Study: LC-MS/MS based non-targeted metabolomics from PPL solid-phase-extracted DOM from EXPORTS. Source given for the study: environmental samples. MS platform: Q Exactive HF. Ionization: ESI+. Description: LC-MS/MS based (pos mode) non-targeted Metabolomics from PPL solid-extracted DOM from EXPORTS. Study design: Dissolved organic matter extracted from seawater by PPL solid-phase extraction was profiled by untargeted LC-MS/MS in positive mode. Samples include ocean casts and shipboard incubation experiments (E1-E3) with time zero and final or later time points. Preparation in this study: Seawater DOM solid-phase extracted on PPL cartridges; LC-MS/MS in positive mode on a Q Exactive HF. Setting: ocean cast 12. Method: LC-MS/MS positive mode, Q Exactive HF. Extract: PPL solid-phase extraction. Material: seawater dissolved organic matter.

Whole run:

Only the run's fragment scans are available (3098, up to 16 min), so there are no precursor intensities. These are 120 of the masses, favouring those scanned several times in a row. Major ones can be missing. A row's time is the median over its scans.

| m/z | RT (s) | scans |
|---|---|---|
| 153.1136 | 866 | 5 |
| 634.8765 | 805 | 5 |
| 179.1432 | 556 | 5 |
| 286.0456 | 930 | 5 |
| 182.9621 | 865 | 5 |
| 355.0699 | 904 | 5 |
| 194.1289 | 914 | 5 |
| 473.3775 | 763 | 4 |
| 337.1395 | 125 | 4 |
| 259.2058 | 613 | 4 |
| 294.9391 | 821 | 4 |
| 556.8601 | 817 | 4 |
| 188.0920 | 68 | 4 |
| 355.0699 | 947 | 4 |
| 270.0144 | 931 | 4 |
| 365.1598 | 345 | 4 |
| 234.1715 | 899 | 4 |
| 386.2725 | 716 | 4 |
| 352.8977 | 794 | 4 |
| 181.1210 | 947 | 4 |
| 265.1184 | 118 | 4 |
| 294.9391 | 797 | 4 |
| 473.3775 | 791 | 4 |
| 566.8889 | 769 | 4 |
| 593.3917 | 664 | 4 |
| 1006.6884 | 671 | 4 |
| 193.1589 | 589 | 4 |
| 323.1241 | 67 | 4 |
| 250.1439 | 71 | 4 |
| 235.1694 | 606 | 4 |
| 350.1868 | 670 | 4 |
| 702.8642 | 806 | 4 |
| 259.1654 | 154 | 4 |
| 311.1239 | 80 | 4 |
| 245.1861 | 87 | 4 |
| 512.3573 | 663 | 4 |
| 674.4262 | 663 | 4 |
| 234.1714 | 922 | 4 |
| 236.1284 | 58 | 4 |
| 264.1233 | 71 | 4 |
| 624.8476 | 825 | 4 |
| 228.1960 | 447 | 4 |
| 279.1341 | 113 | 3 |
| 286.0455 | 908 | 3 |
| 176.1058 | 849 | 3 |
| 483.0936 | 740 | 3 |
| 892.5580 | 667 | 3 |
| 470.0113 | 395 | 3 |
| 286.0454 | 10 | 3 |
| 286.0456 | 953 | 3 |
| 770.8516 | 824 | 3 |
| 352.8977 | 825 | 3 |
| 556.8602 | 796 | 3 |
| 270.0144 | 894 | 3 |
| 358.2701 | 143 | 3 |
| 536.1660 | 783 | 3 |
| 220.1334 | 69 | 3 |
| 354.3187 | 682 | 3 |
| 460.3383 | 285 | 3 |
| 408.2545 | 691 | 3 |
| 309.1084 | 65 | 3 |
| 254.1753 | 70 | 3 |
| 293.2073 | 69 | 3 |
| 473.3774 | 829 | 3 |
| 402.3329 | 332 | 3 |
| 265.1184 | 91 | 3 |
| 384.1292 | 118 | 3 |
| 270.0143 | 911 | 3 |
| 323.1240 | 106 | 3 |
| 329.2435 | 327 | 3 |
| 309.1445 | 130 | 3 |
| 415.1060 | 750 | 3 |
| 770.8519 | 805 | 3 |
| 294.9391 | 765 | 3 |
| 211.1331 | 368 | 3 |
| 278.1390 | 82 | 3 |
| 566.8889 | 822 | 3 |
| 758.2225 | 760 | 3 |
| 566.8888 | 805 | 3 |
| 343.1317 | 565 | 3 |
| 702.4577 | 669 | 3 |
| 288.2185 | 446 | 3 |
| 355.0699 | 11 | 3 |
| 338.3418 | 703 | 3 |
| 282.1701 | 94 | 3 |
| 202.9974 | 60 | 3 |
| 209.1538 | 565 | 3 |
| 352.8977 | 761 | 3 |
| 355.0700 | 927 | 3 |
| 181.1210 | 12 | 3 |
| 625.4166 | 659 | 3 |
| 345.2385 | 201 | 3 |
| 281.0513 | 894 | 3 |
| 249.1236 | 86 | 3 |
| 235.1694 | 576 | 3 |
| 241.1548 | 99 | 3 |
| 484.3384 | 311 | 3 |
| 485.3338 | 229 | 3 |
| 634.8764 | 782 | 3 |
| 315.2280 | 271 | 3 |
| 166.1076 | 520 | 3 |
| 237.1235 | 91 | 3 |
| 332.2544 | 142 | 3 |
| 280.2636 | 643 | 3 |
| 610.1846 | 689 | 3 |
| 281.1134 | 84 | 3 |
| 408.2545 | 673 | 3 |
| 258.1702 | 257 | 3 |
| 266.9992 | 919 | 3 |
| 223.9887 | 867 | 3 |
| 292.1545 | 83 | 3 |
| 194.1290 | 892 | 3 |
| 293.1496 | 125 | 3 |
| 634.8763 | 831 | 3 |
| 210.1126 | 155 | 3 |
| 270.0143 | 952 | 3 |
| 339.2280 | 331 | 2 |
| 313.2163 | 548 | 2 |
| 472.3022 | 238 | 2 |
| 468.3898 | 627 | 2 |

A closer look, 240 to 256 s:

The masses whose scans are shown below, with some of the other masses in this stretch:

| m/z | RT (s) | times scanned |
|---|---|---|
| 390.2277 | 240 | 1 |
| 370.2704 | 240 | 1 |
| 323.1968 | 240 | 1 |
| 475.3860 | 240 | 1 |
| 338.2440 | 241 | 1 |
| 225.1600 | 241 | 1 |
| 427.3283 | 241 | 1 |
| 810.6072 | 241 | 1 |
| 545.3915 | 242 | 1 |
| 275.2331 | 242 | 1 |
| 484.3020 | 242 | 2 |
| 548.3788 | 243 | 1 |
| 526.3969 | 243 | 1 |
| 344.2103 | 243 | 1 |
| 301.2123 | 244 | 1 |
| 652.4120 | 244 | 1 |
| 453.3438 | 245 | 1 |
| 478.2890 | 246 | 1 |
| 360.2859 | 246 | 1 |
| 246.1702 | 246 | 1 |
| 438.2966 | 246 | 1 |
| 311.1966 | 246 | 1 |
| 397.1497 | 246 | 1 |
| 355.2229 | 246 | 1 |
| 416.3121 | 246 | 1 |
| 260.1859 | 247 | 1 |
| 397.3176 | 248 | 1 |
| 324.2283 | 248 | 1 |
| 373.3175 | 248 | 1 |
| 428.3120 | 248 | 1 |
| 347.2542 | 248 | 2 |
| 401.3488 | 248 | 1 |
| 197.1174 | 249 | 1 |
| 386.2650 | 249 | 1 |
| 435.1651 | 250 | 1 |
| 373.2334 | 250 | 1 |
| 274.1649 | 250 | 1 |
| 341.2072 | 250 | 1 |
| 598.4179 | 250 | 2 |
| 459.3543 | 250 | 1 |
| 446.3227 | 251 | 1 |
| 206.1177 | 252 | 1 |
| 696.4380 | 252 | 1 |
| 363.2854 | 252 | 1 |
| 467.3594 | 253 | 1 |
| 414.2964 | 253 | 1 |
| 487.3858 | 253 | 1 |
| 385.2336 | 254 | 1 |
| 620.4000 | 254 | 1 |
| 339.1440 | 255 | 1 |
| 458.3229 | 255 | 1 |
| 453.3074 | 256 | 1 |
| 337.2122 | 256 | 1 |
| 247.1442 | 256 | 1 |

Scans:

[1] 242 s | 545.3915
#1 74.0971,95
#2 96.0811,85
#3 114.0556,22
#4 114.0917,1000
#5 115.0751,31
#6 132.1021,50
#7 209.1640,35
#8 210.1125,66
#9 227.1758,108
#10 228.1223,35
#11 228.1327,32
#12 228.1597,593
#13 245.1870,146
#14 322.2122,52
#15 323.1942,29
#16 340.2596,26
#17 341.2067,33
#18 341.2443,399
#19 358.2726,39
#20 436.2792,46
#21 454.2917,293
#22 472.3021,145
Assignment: C27H53N4O7+; most likely C27H49N3O7 as [M+NH4]+. No structure assigned. Estimated probability 0.76.
Peak formulas, by exact mass:
472.3021 = C23H42N3O7+
341.2443 = C18H33N2O4+
245.1870 = C12H25N2O3+
228.1597 = C12H22NO3+
227.1758 = C12H23N2O2+
210.1125 = C11H16NO3+
132.1021 = C6H14NO2+
114.0917 = C6H12NO+
96.0811 = C6H10N+
74.0971 = C4H12N+

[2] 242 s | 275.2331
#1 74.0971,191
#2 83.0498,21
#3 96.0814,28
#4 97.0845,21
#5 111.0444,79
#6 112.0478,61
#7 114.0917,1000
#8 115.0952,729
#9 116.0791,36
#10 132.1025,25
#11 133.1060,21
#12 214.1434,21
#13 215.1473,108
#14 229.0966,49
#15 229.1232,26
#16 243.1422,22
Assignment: [M+NH4]+ of C14H27NO3; a weak lead is 6-(octanoylamino)hexanoic acid, CCCCCCCC(=O)NCCCCCC(=O)O or something close to it. Estimated probability 0.70.
Peak formulas, by exact mass:
114.0917 = C6H12NO+
111.0444 = C6H7O2+
74.0971 = C4H12N+
Ranked candidates for C14H27NO3 [M+NH4]+:
6-(octanoylamino)hexanoic acid, CCCCCCCC(=O)NCCCCCC(=O)O (0.18)
7-(heptylamino)-7-oxoheptanoic acid, CCCCCCCNC(=O)CCCCCC(=O)O (0.04)
something else (0.78)

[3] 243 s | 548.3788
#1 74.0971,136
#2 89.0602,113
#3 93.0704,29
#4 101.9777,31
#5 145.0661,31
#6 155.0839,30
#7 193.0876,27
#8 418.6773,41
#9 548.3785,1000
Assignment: Tentative composition C27H51N5NaO5+. Another ion of the same compound would help confirm this. Estimated probability 0.71.
Peak formulas, by exact mass:
548.3785 = C27H51N5NaO5+ precursor
193.0876 = C11H13O3+
145.0661 = C10H9O+
93.0704 = C7H9+
74.0971 = C4H12N+

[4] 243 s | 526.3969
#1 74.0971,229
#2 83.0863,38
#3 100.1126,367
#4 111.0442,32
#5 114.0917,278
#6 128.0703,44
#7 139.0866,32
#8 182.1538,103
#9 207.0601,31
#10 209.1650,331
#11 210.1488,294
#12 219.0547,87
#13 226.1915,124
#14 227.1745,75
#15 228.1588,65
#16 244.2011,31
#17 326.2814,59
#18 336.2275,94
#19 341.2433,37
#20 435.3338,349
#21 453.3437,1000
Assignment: Tentative composition C27H52N5O5+. This scan alone may not settle the call. Estimated probability 0.72.
Peak formulas, by exact mass:
435.3338 = C24H43N4O3+
326.2814 = C18H36N3O2+
226.1915 = C12H24N3O+
210.1488 = C12H20NO2+
209.1650 = C12H21N2O+
182.1538 = C11H20NO+
128.0703 = C6H10NO2+
114.0917 = C6H12NO+
100.1126 = C6H14N+
74.0971 = C4H12N+
Ranked candidates for C27H51N5O5 [M+H]+:
CCC(=O)NCCCCCC(=O)NCCCCCC(=O)NCCCCCC(=O)NCCCCCC(N)=O (in silico) (0.12)
something else (0.88)

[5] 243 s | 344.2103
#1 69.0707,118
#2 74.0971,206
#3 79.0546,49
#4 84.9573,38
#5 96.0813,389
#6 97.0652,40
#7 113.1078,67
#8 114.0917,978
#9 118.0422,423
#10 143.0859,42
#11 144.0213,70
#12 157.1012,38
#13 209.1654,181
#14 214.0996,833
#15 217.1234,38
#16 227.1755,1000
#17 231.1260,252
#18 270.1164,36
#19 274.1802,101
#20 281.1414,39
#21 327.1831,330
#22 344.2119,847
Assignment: Low-mass fragments fit 114.0917 C6H12NO+, 113.1078 C6H13N2+, 96.0813 C6H10N+, 74.0971 C4H12N+. No confident formula. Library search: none.

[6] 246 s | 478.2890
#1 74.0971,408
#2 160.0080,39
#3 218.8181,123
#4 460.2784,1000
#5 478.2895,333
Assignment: Tentative composition C23H41N3NaO6+.

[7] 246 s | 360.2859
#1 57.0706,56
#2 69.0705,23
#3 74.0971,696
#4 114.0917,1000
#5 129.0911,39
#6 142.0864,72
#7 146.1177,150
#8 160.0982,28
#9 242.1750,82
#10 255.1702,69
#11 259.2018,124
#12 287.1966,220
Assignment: Candidate ion formulas, none certain: C18H38N3O4+ 0.84. Top candidate: [M+H]+ of C18H37N3O4. If C18H38N3O4+: peaks explained: 259.2018 C13H27N2O3+, 146.1177 C7H16NO2+, 142.0864 C7H12NO2+, 114.0917 C6H12NO+, 74.0971 C4H12N+, 57.0706 C4H9+. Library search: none.

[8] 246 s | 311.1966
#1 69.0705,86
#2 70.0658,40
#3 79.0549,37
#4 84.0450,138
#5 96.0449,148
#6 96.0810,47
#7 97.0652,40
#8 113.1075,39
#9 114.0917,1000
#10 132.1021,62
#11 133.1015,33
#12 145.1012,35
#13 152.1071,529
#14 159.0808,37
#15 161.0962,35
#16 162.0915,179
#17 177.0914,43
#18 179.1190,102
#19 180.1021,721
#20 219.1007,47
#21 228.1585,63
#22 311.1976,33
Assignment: C16H27N2O4+; most likely C16H26N2O4 as [M+H]+. No structure assigned. Estimated probability 0.86.
Peak formulas, by exact mass:
311.1976 = C16H27N2O4+ precursor
180.1021 = C10H14NO2+
179.1190 = C10H15N2O+
177.0914 = C11H13O2+
162.0915 = C10H12NO+
152.1071 = C9H14NO+
132.1021 = C6H14NO2+
114.0917 = C6H12NO+
97.0652 = C6H9O+
96.0810 = C6H10N+
96.0449 = C5H6NO+
84.0450 = C4H6NO+
70.0658 = C4H8N+
69.0705 = C5H9+

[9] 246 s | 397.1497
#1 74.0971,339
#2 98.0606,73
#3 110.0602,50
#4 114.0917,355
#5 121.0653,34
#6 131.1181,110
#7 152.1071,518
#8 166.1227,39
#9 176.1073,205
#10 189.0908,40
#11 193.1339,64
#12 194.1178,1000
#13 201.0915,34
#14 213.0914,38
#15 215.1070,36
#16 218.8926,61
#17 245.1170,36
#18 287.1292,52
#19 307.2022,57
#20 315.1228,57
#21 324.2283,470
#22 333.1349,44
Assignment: The ion is C19H25O9+. This scan alone may not settle the call. Some main peaks are unassigned, so the spectrum may be mixed.

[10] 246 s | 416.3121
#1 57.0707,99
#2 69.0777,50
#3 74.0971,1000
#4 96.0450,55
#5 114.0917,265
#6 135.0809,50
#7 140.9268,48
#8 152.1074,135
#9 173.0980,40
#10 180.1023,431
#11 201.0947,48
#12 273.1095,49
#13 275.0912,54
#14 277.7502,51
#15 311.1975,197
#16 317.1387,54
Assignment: Candidate ion formulas, none certain: C21H42N3O5+ 0.53. Top candidate: [M+H]+ of C21H41N3O5. If C21H42N3O5+: assigned product ions: 180.1023 C10H14NO2+, 152.1074 C9H14NO+, 135.0809 C9H11O+, 114.0917 C6H12NO+, 96.0450 C5H6NO+, 74.0971 C4H12N+, 57.0707 C4H9+. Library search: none.

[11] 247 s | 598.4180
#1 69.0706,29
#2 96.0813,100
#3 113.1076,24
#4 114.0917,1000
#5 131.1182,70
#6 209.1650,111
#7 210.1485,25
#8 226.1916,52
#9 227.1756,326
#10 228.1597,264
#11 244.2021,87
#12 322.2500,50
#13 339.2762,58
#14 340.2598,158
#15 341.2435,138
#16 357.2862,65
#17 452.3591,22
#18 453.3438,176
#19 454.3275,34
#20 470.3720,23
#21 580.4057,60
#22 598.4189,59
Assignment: C30H56N5O7+; most likely C30H55N5O7 as [M+H]+. No structure assigned. Estimated probability 0.82.
Peak formulas, by exact mass:
598.4189 = C30H56N5O7+ precursor
341.2435 = C16H31N5O3+•
340.2598 = C18H34N3O3+
339.2762 = C18H35N4O2+
322.2500 = C18H32N3O2+
244.2021 = C12H26N3O2+
228.1597 = C12H22NO3+
227.1756 = C12H23N2O2+
226.1916 = C12H24N3O+
209.1650 = C12H21N2O+
131.1182 = C6H15N2O+
114.0917 = C6H12NO+
96.0813 = C6H10N+
Ranked candidates for C30H55N5O7 [M+H]+:
NC(=O)CCCCCNC(=O)CCCCCNC(=O)CCCCCNC(=O)CCCCCNC(=O)CCCCC(=O)O (in silico) (0.10)
something else (0.90)

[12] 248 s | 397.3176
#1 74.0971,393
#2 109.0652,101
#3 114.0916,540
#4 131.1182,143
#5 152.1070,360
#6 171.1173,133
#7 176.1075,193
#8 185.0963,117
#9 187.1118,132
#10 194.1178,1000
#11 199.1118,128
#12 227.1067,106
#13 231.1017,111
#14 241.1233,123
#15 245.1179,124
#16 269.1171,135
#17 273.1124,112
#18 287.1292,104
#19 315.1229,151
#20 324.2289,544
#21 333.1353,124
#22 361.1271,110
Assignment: Low-mass fragments fit 171.1173 C13H15+, 131.1182 C6H15N2O+, 114.0916 C6H12NO+, 109.0652 C7H9O+, 74.0971 C4H12N+. Candidate ion formulas, none certain: C21H41N4O3+ 0.28. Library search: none.

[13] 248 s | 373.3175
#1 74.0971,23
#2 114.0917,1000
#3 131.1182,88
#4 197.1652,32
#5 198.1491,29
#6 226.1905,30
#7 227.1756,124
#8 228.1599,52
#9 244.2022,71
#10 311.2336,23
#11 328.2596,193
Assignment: Losses from the precursor: C2H7N to 328.2596. Low-mass fragments fit 131.1182 C6H15N2O+, 114.0917 C6H12NO+. Candidate ion formulas, none certain: C19H41N4O3+ 0.36. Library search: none.

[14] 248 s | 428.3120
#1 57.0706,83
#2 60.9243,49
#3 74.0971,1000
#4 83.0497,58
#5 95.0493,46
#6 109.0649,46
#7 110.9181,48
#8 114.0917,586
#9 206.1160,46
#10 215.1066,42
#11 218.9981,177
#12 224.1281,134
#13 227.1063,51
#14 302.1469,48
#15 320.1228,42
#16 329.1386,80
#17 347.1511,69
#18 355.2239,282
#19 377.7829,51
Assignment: Tentative composition C22H42N3O5+. Estimated probability 0.57.
Peak formulas, by exact mass:
355.2239 = C18H31N2O5+
224.1281 = C12H18NO3+
215.1066 = C14H15O2+
114.0917 = C6H12NO+
109.0649 = C7H9O+
95.0493 = C6H7O+
83.0497 = C5H7O+
74.0971 = C4H12N+
57.0706 = C4H9+

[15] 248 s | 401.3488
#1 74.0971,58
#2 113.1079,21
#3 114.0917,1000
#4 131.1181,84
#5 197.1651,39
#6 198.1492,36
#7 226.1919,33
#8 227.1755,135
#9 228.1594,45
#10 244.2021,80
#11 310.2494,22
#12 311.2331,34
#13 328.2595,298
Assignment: Low-mass fragments fit 131.1181 C6H15N2O+, 114.0917 C6H12NO+, 74.0971 C4H12N+. Candidate ion formulas, none certain: C21H45N4O3+ 0.15. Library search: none.

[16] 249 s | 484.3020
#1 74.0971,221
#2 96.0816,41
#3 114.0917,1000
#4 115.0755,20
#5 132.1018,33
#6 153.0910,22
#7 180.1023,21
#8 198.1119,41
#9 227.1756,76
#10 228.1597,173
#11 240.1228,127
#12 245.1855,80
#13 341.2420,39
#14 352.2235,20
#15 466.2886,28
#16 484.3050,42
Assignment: C24H42N3O7+; most likely C24H41N3O7 as [M+H]+. No structure assigned. Estimated probability 0.70.
Peak formulas, by exact mass:
484.3050 = C24H42N3O7+ precursor
228.1597 = C12H22NO3+
227.1756 = C12H23N2O2+
114.0917 = C6H12NO+
96.0816 = C6H10N+
74.0971 = C4H12N+

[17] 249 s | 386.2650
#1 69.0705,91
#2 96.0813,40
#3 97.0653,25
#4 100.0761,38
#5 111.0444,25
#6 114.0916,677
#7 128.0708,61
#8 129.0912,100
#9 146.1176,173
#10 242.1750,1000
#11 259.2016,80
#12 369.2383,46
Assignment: C19H36N3O5+; most likely C19H35N3O5 as [M+H]+. No structure assigned. Estimated probability 0.83.
Peak formulas, by exact mass:
242.1750 = C13H24NO3+
146.1176 = C7H16NO2+
129.0912 = C7H13O2+
128.0708 = C6H10NO2+
114.0916 = C6H12NO+
69.0705 = C5H9+
Ranked candidates for C19H35N3O5 [M+H]+:
COC(=O)CCCCCNC(=O)CCCCCNC(=O)CCCCC(N)=O (in silico) (0.11)
something else (0.89)

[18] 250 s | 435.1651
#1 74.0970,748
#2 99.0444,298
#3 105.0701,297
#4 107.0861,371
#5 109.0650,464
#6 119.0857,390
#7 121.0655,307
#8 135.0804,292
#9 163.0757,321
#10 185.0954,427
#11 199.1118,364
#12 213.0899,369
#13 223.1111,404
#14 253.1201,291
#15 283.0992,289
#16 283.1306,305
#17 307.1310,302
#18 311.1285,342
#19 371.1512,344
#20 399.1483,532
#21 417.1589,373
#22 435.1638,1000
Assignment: Tentative composition C22H27O9+. Estimated probability 0.86.
Peak formulas, by exact mass:
435.1638 = C22H27O9+ precursor
371.1512 = C21H23O6+
311.1285 = C19H19O4+
199.1118 = C14H15O+
163.0757 = C10H11O2+
135.0804 = C9H11O+
121.0655 = C8H9O+
119.0857 = C9H11+
109.0650 = C7H9O+
107.0861 = C8H11+
105.0701 = C8H9+
99.0444 = C5H7O2+

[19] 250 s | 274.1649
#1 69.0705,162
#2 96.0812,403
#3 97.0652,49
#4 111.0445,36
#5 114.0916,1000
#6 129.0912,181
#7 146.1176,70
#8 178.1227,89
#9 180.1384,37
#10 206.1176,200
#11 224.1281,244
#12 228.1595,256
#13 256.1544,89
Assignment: [M+H]+ of C13H23NO5; a weak lead is 6-[(6-methoxy-6-oxohexyl)amino]-6-oxohexanoic acid, COC(=O)CCCCCNC(=O)CCCCC(=O)O or something close to it. Estimated probability 0.51.
Peak formulas, by exact mass:
256.1544 = C13H22NO4+
228.1595 = C12H22NO3+
224.1281 = C12H18NO3+
206.1176 = C12H16NO2+
178.1227 = C11H16NO+
146.1176 = C7H16NO2+
129.0912 = C7H13O2+
114.0916 = C6H12NO+
97.0652 = C6H9O+
96.0812 = C6H10N+
69.0705 = C5H9+
Ranked candidates for C13H23NO5 [M+H]+:
6-[(6-methoxy-6-oxohexyl)amino]-6-oxohexanoic acid, COC(=O)CCCCCNC(=O)CCCCC(=O)O (0.34)
O=C(O)CCCCCNC(=O)CCCCCC(=O)O (in silico) (0.04)
something else (0.62)

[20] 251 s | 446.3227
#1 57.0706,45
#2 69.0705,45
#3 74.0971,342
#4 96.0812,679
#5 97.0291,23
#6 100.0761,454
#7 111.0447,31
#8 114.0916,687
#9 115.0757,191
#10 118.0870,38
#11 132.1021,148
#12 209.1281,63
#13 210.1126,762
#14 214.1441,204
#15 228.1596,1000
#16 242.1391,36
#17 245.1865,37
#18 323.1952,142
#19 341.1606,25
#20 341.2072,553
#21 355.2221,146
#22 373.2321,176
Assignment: Low-mass fragments fit 132.1021 C6H14NO2+, 115.0757 C6H11O2+, 114.0916 C6H12NO+, 100.0761 C5H10NO+, 96.0812 C6H10N+, 74.0971 C4H12N+. No confident formula. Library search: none.

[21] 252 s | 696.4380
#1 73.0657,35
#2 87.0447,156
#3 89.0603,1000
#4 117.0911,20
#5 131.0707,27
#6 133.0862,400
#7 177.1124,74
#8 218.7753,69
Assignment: Likely HO-PEG15-OH, OCCOCCOCCOCCOCCOCCOCCOCCOCCOCCOCCOCCOCCOCCOCCO (C30H62O16, [M+NH4]+). Estimated probability 0.89.
Peak formulas, by exact mass:
177.1124 = C8H17O4+
133.0862 = C6H13O3+
89.0603 = C4H9O2+
87.0447 = C4H7O2+
Ranked candidates for C30H62O16 [M+NH4]+:
HO-PEG15-OH, OCCOCCOCCOCCOCCOCCOCCOCCOCCOCCOCCOCCOCCOCCOCCO (0.89)
something else (0.11)

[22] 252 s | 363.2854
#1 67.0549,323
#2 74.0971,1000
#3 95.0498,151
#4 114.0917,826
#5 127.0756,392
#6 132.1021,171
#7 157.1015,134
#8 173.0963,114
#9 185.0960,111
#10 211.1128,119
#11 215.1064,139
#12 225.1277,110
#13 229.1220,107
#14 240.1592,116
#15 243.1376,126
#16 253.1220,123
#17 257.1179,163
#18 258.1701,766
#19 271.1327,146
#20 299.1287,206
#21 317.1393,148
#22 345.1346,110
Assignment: Low-mass fragments fit 157.1015 C12H13+, 132.1021 C6H14NO2+, 127.0756 C7H11O2+, 114.0917 C6H12NO+, 95.0498 C6H7O+, 74.0971 C4H12N+, 67.0549 C5H7+. No confident formula. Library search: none.

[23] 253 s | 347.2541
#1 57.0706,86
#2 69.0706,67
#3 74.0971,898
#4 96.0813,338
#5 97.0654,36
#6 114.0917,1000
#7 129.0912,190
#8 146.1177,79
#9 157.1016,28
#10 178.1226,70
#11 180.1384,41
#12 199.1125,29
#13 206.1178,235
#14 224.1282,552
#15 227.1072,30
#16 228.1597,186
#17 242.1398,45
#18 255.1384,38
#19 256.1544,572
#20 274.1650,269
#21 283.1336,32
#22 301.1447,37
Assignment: C17H35N2O5+; most likely C17H31NO5 as [M+NH4]+. No structure assigned. Estimated probability 0.90.
Peak formulas, by exact mass:
274.1650 = C13H24NO5+
228.1597 = C12H22NO3+
180.1384 = C11H18NO+
178.1226 = C11H16NO+
146.1177 = C7H16NO2+
129.0912 = C7H13O2+
114.0917 = C6H12NO+
96.0813 = C6H10N+
74.0971 = C4H12N+
69.0706 = C5H9+
57.0706 = C4H9+

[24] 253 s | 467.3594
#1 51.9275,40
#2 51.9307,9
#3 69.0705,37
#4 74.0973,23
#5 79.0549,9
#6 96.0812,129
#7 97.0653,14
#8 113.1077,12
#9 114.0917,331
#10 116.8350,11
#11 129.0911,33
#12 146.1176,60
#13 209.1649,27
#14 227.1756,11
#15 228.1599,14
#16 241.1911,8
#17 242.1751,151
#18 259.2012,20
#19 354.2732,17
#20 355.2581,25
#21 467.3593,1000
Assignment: Candidate ion formulas, none certain: C25H47N4O4+ 0.87. Top candidate: [M+H]+ of C25H46N4O4. If C25H47N4O4+: assigned ions: 242.1751 C13H24NO3+, 228.1599 C12H22NO3+, 209.1649 C12H21N2O+, 146.1176 C7H16NO2+, 129.0911 C7H13O2+, 114.0917 C6H12NO+, 97.0653 C6H9O+, 96.0812 C6H10N+, 74.0973 C4H12N+, 69.0705 C5H9+. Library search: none.

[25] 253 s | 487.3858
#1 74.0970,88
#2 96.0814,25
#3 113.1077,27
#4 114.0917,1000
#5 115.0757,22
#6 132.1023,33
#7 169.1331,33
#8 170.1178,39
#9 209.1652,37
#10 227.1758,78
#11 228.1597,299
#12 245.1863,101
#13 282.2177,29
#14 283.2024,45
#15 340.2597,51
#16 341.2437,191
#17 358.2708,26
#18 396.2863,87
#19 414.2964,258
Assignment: Low-mass fragments fit 114.0917 C6H12NO+, 74.0970 C4H12N+. Candidate ion formulas, none certain: C25H51N4O5+ 0.09. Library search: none.

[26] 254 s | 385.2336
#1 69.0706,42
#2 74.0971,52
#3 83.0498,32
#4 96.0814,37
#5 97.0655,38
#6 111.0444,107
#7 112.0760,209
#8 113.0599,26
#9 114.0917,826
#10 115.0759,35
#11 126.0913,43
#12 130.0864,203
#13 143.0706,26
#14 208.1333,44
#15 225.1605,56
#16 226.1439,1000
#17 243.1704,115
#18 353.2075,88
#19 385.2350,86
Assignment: Tentative composition C19H33N2O6+. Estimated probability 0.67.
Peak formulas, by exact mass:
385.2350 = C19H33N2O6+ precursor
353.2075 = C18H29N2O5+
243.1704 = C12H23N2O3+
226.1439 = C12H20NO3+
225.1605 = C12H21N2O2+
208.1333 = C12H18NO2+
130.0864 = C6H12NO2+
126.0913 = C7H12NO+
114.0917 = C6H12NO+
112.0760 = C6H10NO+
111.0444 = C6H7O2+
74.0971 = C4H12N+
69.0706 = C5H9+

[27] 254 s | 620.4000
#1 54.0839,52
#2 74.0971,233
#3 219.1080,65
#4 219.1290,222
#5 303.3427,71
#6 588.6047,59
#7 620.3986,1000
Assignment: Comes out with scan 11, and the two masses fit one molecule, C30H55N5O7, as [M+H]+ there and [M+Na]+ here. The ion is then C30H55N5NaO7+.

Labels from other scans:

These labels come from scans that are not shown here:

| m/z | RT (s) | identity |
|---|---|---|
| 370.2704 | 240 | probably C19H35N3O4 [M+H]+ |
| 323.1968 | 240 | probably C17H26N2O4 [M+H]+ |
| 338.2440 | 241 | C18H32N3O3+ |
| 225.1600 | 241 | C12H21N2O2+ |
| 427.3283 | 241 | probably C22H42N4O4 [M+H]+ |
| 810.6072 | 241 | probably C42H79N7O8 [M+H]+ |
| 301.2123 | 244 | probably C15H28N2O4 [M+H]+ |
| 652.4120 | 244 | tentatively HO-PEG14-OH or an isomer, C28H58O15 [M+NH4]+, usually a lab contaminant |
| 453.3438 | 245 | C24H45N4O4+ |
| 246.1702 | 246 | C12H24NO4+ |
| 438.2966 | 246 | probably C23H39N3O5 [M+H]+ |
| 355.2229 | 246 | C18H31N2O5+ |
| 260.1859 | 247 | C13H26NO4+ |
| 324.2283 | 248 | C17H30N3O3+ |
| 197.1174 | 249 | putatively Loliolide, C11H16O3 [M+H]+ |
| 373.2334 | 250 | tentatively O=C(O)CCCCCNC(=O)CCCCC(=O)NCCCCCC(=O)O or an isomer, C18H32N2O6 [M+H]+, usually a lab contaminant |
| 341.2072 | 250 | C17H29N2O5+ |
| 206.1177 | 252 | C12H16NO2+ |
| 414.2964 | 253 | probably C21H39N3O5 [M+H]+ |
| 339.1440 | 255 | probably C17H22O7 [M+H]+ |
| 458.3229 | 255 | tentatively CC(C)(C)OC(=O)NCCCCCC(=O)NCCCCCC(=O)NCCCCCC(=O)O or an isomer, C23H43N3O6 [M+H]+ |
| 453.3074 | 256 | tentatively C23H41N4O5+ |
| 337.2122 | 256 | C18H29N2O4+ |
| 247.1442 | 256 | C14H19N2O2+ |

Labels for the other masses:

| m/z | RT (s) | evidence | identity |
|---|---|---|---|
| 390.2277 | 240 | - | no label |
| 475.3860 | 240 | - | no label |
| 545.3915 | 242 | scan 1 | probably C27H49N3O7 [M+NH4]+ |
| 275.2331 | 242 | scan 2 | tentatively 6-(octanoylamino)hexanoic acid or an isomer, C14H27NO3 [M+NH4]+ |
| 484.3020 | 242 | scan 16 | probably C24H41N3O7 [M+H]+ |
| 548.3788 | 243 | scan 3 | tentatively C27H51N5NaO5+ |
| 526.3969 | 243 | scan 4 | tentatively C27H52N5O5+ |
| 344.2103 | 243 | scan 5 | no label |
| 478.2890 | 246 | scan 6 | tentatively C23H41N3NaO6+ |
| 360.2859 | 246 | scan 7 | no label |
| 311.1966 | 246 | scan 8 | probably C16H26N2O4 [M+H]+ |
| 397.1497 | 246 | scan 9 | probably C19H25O9+ (the spectrum may be mixed) |
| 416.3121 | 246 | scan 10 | no label |
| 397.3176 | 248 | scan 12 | no label |
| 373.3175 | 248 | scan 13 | no label |
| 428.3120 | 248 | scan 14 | tentatively C22H42N3O5+ |
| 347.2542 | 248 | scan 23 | probably C17H31NO5 [M+NH4]+ |
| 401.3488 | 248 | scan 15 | no label |
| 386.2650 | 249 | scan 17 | probably C19H35N3O5 [M+H]+ |
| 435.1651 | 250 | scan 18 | tentatively C22H27O9+ |
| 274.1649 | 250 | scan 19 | tentatively 6-[(6-methoxy-6-oxohexyl)amino]-6-oxohexanoic acid or an isomer, C13H23NO5 [M+H]+, usually a lab contaminant |
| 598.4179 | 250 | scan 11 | probably C30H55N5O7 [M+H]+ |
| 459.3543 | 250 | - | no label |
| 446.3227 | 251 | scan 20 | no label |
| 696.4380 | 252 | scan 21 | likely HO-PEG15-OH, C30H62O16 [M+NH4]+, usually a lab contaminant |
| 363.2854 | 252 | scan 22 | no label |
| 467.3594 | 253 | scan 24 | no label |
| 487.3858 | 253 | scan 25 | no label |
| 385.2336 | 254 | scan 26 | tentatively C19H33N2O6+ |
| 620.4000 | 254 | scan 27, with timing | probably [M+Na]+ of the molecule that gives 598.4179 (C30H55N5O7) |

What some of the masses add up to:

- At 250 s, 2 masses probably come from one molecule, C30H55N5O7: 598.4179 [M+H]+ and 620.4000 [M+Na]+.